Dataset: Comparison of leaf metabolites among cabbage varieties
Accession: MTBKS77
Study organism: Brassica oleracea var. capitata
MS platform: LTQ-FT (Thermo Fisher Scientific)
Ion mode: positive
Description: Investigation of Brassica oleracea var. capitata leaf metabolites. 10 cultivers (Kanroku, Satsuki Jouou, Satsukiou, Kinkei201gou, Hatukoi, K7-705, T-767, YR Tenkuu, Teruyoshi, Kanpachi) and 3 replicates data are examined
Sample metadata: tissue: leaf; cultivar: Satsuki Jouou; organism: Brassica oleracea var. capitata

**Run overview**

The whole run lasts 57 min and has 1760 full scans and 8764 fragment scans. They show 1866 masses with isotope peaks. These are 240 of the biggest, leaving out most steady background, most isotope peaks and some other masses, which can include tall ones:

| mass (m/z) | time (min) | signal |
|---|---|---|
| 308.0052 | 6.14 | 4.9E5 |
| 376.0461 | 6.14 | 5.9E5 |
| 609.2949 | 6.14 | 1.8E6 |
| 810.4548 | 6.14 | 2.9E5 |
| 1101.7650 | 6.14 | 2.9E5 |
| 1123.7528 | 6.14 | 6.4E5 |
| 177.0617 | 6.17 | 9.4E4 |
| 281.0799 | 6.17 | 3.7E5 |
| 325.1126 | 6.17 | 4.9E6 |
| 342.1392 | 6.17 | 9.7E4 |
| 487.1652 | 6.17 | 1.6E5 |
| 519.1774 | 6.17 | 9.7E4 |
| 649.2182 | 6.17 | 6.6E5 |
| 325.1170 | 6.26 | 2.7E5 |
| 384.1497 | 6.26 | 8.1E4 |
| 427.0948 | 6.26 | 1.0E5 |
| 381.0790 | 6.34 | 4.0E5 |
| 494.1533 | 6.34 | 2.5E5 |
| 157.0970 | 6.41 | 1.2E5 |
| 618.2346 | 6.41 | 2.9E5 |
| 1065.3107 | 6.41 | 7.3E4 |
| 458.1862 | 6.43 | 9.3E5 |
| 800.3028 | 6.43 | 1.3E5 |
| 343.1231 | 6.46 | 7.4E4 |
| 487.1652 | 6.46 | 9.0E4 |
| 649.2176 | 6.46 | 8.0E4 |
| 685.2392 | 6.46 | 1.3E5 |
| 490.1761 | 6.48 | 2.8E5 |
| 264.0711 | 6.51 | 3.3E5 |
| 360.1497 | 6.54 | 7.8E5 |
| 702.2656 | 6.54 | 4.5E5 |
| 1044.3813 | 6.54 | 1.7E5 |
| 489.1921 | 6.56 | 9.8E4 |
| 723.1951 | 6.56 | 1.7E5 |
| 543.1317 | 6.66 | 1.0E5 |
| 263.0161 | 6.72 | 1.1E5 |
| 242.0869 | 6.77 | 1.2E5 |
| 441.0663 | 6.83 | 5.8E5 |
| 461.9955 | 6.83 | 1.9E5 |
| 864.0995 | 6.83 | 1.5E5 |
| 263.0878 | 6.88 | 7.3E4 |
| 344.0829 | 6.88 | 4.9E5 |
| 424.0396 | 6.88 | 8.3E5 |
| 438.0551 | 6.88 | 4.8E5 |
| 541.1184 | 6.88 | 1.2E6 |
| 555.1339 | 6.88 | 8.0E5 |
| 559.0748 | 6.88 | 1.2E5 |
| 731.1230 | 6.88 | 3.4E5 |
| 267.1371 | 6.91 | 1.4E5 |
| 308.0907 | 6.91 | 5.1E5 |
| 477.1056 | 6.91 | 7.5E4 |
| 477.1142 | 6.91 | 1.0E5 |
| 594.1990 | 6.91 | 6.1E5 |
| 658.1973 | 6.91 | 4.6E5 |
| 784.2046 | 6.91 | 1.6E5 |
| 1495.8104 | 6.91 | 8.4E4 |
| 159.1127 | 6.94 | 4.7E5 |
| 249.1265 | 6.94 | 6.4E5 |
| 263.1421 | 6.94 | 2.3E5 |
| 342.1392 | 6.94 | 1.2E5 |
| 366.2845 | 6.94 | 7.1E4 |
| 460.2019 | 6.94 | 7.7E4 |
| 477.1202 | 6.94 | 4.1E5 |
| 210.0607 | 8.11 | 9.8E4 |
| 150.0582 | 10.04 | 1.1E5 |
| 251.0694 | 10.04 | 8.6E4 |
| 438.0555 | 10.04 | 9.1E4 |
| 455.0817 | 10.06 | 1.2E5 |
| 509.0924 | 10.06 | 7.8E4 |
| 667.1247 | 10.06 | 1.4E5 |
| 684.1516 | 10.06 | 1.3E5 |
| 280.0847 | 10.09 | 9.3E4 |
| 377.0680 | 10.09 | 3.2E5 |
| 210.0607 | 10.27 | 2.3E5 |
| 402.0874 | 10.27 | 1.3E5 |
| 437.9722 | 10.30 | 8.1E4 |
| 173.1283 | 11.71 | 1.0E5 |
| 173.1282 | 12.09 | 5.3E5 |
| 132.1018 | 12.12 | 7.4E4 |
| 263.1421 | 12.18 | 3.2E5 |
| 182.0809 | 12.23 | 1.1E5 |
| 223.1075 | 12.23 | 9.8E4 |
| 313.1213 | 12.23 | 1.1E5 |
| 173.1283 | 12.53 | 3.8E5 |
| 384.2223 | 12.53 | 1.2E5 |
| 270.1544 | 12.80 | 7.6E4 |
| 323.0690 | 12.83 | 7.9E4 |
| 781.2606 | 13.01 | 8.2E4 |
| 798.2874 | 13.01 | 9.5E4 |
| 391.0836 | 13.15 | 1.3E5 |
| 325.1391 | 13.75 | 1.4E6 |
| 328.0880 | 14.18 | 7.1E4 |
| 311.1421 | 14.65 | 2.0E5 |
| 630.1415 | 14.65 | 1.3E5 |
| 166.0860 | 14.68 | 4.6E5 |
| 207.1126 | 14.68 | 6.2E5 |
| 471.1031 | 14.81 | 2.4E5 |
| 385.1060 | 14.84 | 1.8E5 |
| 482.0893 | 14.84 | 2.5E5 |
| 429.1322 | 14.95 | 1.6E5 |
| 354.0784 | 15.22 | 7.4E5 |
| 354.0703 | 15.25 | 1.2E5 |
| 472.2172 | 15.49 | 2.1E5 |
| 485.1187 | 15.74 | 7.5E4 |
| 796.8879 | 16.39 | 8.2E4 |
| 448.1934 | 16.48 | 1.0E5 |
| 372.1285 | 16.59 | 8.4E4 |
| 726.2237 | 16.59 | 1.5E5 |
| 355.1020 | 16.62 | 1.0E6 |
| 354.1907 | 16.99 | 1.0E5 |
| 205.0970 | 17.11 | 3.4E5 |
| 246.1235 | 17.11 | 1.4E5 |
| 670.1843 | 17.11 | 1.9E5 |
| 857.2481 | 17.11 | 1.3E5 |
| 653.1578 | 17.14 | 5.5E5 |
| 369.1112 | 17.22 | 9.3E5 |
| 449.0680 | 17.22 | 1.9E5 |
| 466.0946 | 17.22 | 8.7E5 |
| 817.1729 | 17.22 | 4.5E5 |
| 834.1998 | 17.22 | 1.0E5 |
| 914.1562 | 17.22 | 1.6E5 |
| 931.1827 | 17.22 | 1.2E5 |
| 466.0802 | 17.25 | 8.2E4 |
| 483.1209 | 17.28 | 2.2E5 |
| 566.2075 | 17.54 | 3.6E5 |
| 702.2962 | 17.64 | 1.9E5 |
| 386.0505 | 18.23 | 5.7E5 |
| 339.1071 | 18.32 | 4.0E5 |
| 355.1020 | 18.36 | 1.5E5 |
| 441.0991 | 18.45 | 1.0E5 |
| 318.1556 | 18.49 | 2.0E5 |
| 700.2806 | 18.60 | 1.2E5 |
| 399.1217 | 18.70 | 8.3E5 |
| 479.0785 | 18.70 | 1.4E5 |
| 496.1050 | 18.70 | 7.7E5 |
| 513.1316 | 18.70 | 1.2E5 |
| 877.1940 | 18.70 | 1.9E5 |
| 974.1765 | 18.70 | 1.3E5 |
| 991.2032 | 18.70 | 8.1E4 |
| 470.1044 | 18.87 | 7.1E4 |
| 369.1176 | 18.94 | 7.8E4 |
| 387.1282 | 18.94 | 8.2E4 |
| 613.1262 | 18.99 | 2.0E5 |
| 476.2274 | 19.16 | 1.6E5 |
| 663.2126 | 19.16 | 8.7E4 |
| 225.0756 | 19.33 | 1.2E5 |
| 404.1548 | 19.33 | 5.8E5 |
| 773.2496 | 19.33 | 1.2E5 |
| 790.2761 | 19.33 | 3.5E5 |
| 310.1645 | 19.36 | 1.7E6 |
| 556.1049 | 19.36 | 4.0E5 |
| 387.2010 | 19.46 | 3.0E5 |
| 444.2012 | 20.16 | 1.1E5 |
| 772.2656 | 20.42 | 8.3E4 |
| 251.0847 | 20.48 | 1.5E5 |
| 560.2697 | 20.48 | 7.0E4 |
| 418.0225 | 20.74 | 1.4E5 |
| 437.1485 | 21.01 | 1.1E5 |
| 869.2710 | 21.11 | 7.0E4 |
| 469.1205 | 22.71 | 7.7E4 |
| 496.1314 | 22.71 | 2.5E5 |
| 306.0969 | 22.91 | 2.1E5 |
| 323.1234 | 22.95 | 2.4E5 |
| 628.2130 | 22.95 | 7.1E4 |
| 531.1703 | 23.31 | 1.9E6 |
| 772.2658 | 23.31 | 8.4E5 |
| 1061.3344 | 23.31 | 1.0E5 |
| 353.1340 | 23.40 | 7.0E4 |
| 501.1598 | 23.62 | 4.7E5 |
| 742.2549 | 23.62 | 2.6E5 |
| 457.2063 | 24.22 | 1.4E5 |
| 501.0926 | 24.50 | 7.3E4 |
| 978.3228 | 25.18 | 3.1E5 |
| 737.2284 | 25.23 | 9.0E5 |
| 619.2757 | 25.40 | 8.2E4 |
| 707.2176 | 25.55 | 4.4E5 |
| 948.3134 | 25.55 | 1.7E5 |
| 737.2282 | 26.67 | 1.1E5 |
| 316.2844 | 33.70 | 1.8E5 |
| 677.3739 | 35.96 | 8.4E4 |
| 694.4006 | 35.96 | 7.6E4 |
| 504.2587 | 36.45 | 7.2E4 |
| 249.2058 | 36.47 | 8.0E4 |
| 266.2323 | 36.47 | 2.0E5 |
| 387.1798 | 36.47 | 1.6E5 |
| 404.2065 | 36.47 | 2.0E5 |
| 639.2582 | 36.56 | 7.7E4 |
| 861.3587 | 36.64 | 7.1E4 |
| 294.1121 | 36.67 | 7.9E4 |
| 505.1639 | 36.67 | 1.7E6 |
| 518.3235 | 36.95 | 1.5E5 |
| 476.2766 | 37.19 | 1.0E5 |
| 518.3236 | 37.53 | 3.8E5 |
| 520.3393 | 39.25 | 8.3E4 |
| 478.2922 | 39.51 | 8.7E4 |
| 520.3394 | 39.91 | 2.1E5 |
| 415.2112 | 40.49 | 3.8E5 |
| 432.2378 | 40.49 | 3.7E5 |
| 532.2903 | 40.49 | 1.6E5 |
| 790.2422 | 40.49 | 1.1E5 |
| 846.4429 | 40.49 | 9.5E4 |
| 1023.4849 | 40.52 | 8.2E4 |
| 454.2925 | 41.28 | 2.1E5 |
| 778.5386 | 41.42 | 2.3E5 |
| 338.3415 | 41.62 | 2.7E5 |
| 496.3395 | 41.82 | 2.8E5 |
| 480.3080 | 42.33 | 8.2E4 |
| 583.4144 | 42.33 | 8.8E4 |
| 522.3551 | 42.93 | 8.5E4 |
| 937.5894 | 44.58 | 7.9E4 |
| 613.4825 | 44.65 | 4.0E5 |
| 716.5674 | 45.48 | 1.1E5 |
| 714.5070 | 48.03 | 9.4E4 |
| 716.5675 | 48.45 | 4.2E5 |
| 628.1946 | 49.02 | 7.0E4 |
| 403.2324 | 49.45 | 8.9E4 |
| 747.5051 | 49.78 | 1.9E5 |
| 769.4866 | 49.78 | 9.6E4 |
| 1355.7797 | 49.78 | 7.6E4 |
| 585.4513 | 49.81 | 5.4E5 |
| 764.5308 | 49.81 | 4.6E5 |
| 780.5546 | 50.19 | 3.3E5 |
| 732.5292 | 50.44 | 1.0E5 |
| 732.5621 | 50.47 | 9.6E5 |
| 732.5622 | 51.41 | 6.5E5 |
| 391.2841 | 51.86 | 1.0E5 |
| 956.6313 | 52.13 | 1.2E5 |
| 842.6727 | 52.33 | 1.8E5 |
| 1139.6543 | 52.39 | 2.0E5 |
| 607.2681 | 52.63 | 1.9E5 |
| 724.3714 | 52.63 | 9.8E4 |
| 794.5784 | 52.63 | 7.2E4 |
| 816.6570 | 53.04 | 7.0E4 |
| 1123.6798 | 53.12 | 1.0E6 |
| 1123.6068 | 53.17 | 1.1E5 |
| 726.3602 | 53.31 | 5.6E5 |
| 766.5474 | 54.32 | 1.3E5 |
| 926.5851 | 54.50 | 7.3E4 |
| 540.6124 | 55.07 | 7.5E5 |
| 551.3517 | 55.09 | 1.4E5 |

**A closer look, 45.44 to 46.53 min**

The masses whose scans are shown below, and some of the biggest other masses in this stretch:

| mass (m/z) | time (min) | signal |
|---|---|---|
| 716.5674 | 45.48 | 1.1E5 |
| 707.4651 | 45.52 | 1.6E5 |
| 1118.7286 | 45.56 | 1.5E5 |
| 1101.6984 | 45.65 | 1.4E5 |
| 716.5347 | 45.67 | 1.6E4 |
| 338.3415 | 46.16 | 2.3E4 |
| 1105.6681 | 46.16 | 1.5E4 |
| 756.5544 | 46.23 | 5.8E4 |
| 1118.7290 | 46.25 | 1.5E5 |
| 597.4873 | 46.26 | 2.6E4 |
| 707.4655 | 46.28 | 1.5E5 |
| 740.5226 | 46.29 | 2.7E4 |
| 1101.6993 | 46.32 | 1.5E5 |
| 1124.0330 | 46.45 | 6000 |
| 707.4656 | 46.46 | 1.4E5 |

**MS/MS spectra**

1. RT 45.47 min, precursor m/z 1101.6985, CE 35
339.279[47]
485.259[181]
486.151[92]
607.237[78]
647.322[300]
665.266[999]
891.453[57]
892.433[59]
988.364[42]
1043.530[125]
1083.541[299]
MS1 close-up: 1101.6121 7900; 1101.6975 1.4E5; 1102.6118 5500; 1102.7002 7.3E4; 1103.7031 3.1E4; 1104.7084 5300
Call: [M+H]+ of C60H92N8O11; a weak lead is Aureobasidin A, CCC(C)C1NC(=O)C2CCCN2C(=O)C(Cc2ccccc2)N(C)C(=O)C(Cc2ccccc2)NC(=O)C(C(C)C)N(C)C(=O)C(C(C)CC)OC(=O)C(C(C)(C)O)N(C)C(=O)C(CC(C)C)NC(=O)C(C(C)C)N(C)C1=O or something close to it. Confidence 0.56.
Annotated peaks:
339.279 = C23H35N2+
891.453 = C45H63N8O11+

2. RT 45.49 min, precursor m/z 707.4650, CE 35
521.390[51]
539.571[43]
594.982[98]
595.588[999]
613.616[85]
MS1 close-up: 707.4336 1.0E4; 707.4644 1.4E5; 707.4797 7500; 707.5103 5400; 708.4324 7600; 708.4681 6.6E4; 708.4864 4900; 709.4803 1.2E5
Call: Tentative composition C38H69NaO8P+. Another ion of the same compound would help confirm this. Some main peaks are unassigned, so the spectrum may be mixed.

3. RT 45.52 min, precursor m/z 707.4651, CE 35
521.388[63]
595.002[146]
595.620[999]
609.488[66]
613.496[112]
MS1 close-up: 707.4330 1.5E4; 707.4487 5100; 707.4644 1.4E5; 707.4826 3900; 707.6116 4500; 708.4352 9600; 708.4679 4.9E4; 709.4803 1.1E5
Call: Tentative composition C38H69NaO8P+. Another ion of the same compound would help confirm this. Some main peaks are unassigned, so the spectrum may be mixed.

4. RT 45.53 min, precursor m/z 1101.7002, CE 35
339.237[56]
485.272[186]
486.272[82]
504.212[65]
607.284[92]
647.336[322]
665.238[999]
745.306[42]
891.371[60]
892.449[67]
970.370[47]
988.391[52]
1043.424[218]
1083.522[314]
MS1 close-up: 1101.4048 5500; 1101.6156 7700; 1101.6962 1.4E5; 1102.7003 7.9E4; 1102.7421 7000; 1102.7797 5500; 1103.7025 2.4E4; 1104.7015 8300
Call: [M+H]+ of C60H92N8O11; a weak lead is Aureobasidin A, CCC(C)C1NC(=O)C2CCCN2C(=O)C(Cc2ccccc2)N(C)C(=O)C(Cc2ccccc2)NC(=O)C(C(C)C)N(C)C(=O)C(C(C)CC)OC(=O)C(C(C)(C)O)N(C)C(=O)C(CC(C)C)NC(=O)C(C(C)C)N(C)C1=O or something close to it. This scan alone may not settle the call. Confidence 0.52.
Annotated peaks:
665.238 = C30H33N8O10+
745.306 = C39H45N4O11+

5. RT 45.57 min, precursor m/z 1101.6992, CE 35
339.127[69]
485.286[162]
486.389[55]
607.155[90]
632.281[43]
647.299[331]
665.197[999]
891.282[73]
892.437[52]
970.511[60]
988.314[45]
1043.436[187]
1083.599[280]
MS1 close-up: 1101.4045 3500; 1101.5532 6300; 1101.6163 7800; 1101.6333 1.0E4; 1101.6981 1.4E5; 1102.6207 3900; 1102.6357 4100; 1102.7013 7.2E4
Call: [M+H]+ of C60H92N8O11; a weak lead is Aureobasidin A, CCC(C)C1NC(=O)C2CCCN2C(=O)C(Cc2ccccc2)N(C)C(=O)C(Cc2ccccc2)NC(=O)C(C(C)C)N(C)C(=O)C(C(C)CC)OC(=O)C(C(C)(C)O)N(C)C(=O)C(CC(C)C)NC(=O)C(C(C)C)N(C)C1=O or something close to it. Confidence 0.56.
Annotated peaks:
607.155 = C26H23N8O10+
665.197 = C29H29N8O11+

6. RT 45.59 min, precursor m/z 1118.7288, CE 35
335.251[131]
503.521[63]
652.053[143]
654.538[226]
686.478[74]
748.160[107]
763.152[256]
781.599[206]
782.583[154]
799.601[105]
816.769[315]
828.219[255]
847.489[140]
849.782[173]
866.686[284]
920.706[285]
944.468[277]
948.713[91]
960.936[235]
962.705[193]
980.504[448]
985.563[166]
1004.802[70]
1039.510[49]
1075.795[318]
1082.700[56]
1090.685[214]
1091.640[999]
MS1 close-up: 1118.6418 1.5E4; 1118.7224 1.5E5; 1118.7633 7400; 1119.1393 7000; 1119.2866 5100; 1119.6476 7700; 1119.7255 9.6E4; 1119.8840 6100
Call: Tentative composition C60H96N9O11+. Another ion of the same compound would help confirm this. Some main peaks are unassigned, so the spectrum may be mixed.

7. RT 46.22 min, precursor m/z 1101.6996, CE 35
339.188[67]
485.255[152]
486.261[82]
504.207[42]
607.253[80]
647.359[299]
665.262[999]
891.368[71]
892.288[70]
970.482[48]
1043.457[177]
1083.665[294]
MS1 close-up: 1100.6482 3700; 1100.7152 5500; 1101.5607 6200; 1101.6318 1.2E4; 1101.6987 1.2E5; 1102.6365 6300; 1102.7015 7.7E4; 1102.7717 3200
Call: [M+H]+ of C60H92N8O11; a weak lead is Aureobasidin A, CCC(C)C1NC(=O)C2CCCN2C(=O)C(Cc2ccccc2)N(C)C(=O)C(Cc2ccccc2)NC(=O)C(C(C)C)N(C)C(=O)C(C(C)CC)OC(=O)C(C(C)(C)O)N(C)C(=O)C(CC(C)C)NC(=O)C(C(C)C)N(C)C1=O or something close to it. This scan alone may not settle the call. Confidence 0.52.

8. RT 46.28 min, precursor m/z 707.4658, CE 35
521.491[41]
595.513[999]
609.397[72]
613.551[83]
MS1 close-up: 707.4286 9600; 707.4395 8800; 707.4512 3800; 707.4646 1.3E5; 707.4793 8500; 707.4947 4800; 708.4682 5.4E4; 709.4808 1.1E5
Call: Tentative composition C38H69NaO8P+. Another ion of the same compound would help confirm this. Some main peaks are unassigned, so the spectrum may be mixed.

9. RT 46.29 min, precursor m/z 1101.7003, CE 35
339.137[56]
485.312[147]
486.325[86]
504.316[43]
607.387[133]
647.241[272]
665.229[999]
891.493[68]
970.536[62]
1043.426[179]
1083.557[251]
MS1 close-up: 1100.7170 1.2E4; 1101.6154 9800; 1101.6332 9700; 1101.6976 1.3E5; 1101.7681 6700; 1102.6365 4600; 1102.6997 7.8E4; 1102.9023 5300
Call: [M+H]+ of C60H92N8O11; a weak lead is Aureobasidin A, CCC(C)C1NC(=O)C2CCCN2C(=O)C(Cc2ccccc2)N(C)C(=O)C(Cc2ccccc2)NC(=O)C(C(C)C)N(C)C(=O)C(C(C)CC)OC(=O)C(C(C)(C)O)N(C)C(=O)C(CC(C)C)NC(=O)C(C(C)C)N(C)C1=O or something close to it. Confidence 0.56.
Annotated peaks:
665.229 = C30H33N8O10+

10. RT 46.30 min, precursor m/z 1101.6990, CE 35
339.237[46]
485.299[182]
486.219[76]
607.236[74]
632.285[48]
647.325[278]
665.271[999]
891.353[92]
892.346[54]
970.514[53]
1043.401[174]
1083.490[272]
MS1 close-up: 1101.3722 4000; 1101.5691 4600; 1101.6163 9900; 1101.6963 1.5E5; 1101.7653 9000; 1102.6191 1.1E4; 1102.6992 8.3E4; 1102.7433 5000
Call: [M+H]+ of C60H92N8O11; a weak lead is Aureobasidin A, CCC(C)C1NC(=O)C2CCCN2C(=O)C(Cc2ccccc2)N(C)C(=O)C(Cc2ccccc2)NC(=O)C(C(C)C)N(C)C(=O)C(C(C)CC)OC(=O)C(C(C)(C)O)N(C)C(=O)C(CC(C)C)NC(=O)C(C(C)C)N(C)C1=O or something close to it. This scan alone may not settle the call. Confidence 0.52.

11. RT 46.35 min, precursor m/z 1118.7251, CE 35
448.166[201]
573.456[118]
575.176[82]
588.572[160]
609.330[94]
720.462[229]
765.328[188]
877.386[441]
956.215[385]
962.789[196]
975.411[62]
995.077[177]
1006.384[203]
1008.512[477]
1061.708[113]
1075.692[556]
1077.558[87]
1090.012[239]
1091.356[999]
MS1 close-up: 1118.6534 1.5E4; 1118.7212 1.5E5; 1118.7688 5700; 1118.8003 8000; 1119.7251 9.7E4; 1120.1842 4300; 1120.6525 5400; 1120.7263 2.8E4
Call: Tentative composition C60H96N9O11+. Another ion of the same compound would help confirm this. Some main peaks are unassigned, so the spectrum may be mixed.

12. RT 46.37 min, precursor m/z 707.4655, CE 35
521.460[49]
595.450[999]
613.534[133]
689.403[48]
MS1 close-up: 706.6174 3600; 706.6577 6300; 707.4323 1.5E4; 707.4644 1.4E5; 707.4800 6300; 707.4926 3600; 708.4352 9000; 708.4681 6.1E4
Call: Tentatively the lipid PA 35:3 (C38H69O8P, [M+Na]+). Another ion of the same compound would help confirm this. Confidence 0.56.
Annotated peaks:
521.460 = C33H61O4+

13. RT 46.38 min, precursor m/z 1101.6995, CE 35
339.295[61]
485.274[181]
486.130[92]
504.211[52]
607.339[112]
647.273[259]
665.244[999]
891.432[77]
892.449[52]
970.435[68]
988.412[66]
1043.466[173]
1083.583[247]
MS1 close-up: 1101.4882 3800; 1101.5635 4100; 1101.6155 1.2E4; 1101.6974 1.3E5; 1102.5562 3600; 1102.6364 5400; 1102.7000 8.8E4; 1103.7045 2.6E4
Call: [M+H]+ of C60H92N8O11; a weak lead is Aureobasidin A, CCC(C)C1NC(=O)C2CCCN2C(=O)C(Cc2ccccc2)N(C)C(=O)C(Cc2ccccc2)NC(=O)C(C(C)C)N(C)C(=O)C(C(C)CC)OC(=O)C(C(C)(C)O)N(C)C(=O)C(CC(C)C)NC(=O)C(C(C)C)N(C)C1=O or something close to it. This scan alone may not settle the call. Confidence 0.52.
Annotated peaks:
339.295 = C16H35N8+
665.244 = C33H37N4O11+

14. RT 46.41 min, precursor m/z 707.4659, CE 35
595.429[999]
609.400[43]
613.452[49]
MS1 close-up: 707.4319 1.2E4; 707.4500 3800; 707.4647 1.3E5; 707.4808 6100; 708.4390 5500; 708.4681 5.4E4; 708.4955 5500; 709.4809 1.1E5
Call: Tentatively the lipid PA 35:3 (C38H69O8P, [M+Na]+). Another ion of the same compound would help confirm this. Confidence 0.63.

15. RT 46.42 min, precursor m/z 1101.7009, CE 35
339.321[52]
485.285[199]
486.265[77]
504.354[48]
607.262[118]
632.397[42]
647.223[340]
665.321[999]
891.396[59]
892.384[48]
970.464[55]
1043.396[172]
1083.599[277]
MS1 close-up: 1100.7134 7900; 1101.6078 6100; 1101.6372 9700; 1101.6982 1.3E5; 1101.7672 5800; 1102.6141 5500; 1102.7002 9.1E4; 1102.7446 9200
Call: [M+H]+ of C60H92N8O11; a weak lead is Aureobasidin A, CCC(C)C1NC(=O)C2CCCN2C(=O)C(Cc2ccccc2)N(C)C(=O)C(Cc2ccccc2)NC(=O)C(C(C)C)N(C)C(=O)C(C(C)CC)OC(=O)C(C(C)(C)O)N(C)C(=O)C(CC(C)C)NC(=O)C(C(C)C)N(C)C1=O or something close to it. This scan alone may not settle the call. Confidence 0.52.
Annotated peaks:
339.321 = C18H39N6+

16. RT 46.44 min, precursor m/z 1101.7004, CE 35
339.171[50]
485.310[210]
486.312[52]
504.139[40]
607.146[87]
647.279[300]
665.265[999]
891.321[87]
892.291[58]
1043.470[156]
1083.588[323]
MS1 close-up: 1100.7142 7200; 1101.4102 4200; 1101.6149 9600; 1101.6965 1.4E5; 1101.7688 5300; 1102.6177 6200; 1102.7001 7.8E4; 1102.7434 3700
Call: [M+H]+ of C60H92N8O11; a weak lead is Aureobasidin A, CCC(C)C1NC(=O)C2CCCN2C(=O)C(Cc2ccccc2)N(C)C(=O)C(Cc2ccccc2)NC(=O)C(C(C)C)N(C)C(=O)C(C(C)CC)OC(=O)C(C(C)(C)O)N(C)C(=O)C(CC(C)C)NC(=O)C(C(C)C)N(C)C1=O or something close to it. Confidence 0.57.
Annotated peaks:
607.146 = C27H23N6O11+

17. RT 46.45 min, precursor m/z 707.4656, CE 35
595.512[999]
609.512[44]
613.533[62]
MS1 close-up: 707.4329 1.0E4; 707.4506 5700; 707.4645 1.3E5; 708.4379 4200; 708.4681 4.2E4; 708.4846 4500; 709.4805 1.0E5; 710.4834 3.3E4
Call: Tentative composition C38H69NaO8P+. Another ion of the same compound would help confirm this. Some main peaks are unassigned, so the spectrum may be mixed.

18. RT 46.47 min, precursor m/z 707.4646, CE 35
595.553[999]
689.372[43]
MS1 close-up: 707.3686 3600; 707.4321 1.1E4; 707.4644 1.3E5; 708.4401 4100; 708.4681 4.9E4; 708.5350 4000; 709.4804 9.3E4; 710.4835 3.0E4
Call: Tentative composition C38H69NaO8P+. Another ion of the same compound would help confirm this. Some main peaks are unassigned, so the spectrum may be mixed.

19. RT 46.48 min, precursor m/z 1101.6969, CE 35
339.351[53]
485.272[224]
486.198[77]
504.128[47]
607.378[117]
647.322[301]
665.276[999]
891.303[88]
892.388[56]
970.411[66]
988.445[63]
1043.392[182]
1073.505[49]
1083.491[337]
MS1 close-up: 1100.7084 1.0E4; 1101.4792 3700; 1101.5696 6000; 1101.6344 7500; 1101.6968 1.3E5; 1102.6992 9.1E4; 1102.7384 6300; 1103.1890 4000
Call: [M+H]+ of C60H92N8O11; a weak lead is Aureobasidin A, CCC(C)C1NC(=O)C2CCCN2C(=O)C(Cc2ccccc2)N(C)C(=O)C(Cc2ccccc2)NC(=O)C(C(C)C)N(C)C(=O)C(C(C)CC)OC(=O)C(C(C)(C)O)N(C)C(=O)C(CC(C)C)NC(=O)C(C(C)C)N(C)C1=O or something close to it. This scan alone may not settle the call. Confidence 0.52.
Annotated peaks:
339.351 = C20H43N4+

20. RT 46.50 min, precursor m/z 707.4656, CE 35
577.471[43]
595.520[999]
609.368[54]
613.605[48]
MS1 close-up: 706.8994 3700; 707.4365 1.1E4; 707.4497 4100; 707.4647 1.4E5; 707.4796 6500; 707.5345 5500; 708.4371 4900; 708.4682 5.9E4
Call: Tentative composition C38H69NaO8P+. Another ion of the same compound would help confirm this. Some main peaks are unassigned, so the spectrum may be mixed.

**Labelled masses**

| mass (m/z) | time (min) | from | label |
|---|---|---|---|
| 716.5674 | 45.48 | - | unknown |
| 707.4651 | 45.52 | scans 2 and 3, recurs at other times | tentatively C38H69NaO8P+ (the spectrum may be mixed) (perhaps background, or a peak's tail) |
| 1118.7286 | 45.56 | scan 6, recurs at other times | tentatively C60H96N9O11+ (the spectrum may be mixed) (perhaps background, or a peak's tail) |
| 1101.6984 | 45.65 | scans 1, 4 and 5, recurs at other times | tentatively Aureobasidin A or an isomer, C60H92N8O11 [M+H]+ (perhaps background, or a peak's tail) |
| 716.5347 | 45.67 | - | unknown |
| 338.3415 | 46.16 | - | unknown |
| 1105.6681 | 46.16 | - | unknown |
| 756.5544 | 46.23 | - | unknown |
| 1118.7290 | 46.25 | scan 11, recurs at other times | tentatively C60H96N9O11+ (the spectrum may be mixed) (perhaps background, or a peak's tail) |
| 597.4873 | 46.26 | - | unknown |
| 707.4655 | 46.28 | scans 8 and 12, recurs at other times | tentatively PA 35:3, C38H69O8P [M+Na]+ (perhaps background, or a peak's tail) |
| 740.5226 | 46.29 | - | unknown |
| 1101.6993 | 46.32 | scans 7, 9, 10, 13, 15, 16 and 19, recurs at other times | tentatively Aureobasidin A or an isomer, C60H92N8O11 [M+H]+ (perhaps background, or a peak's tail) |
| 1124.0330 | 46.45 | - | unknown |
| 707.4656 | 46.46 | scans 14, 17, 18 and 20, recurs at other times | tentatively PA 35:3, C38H69O8P [M+Na]+ (perhaps background, or a peak's tail) |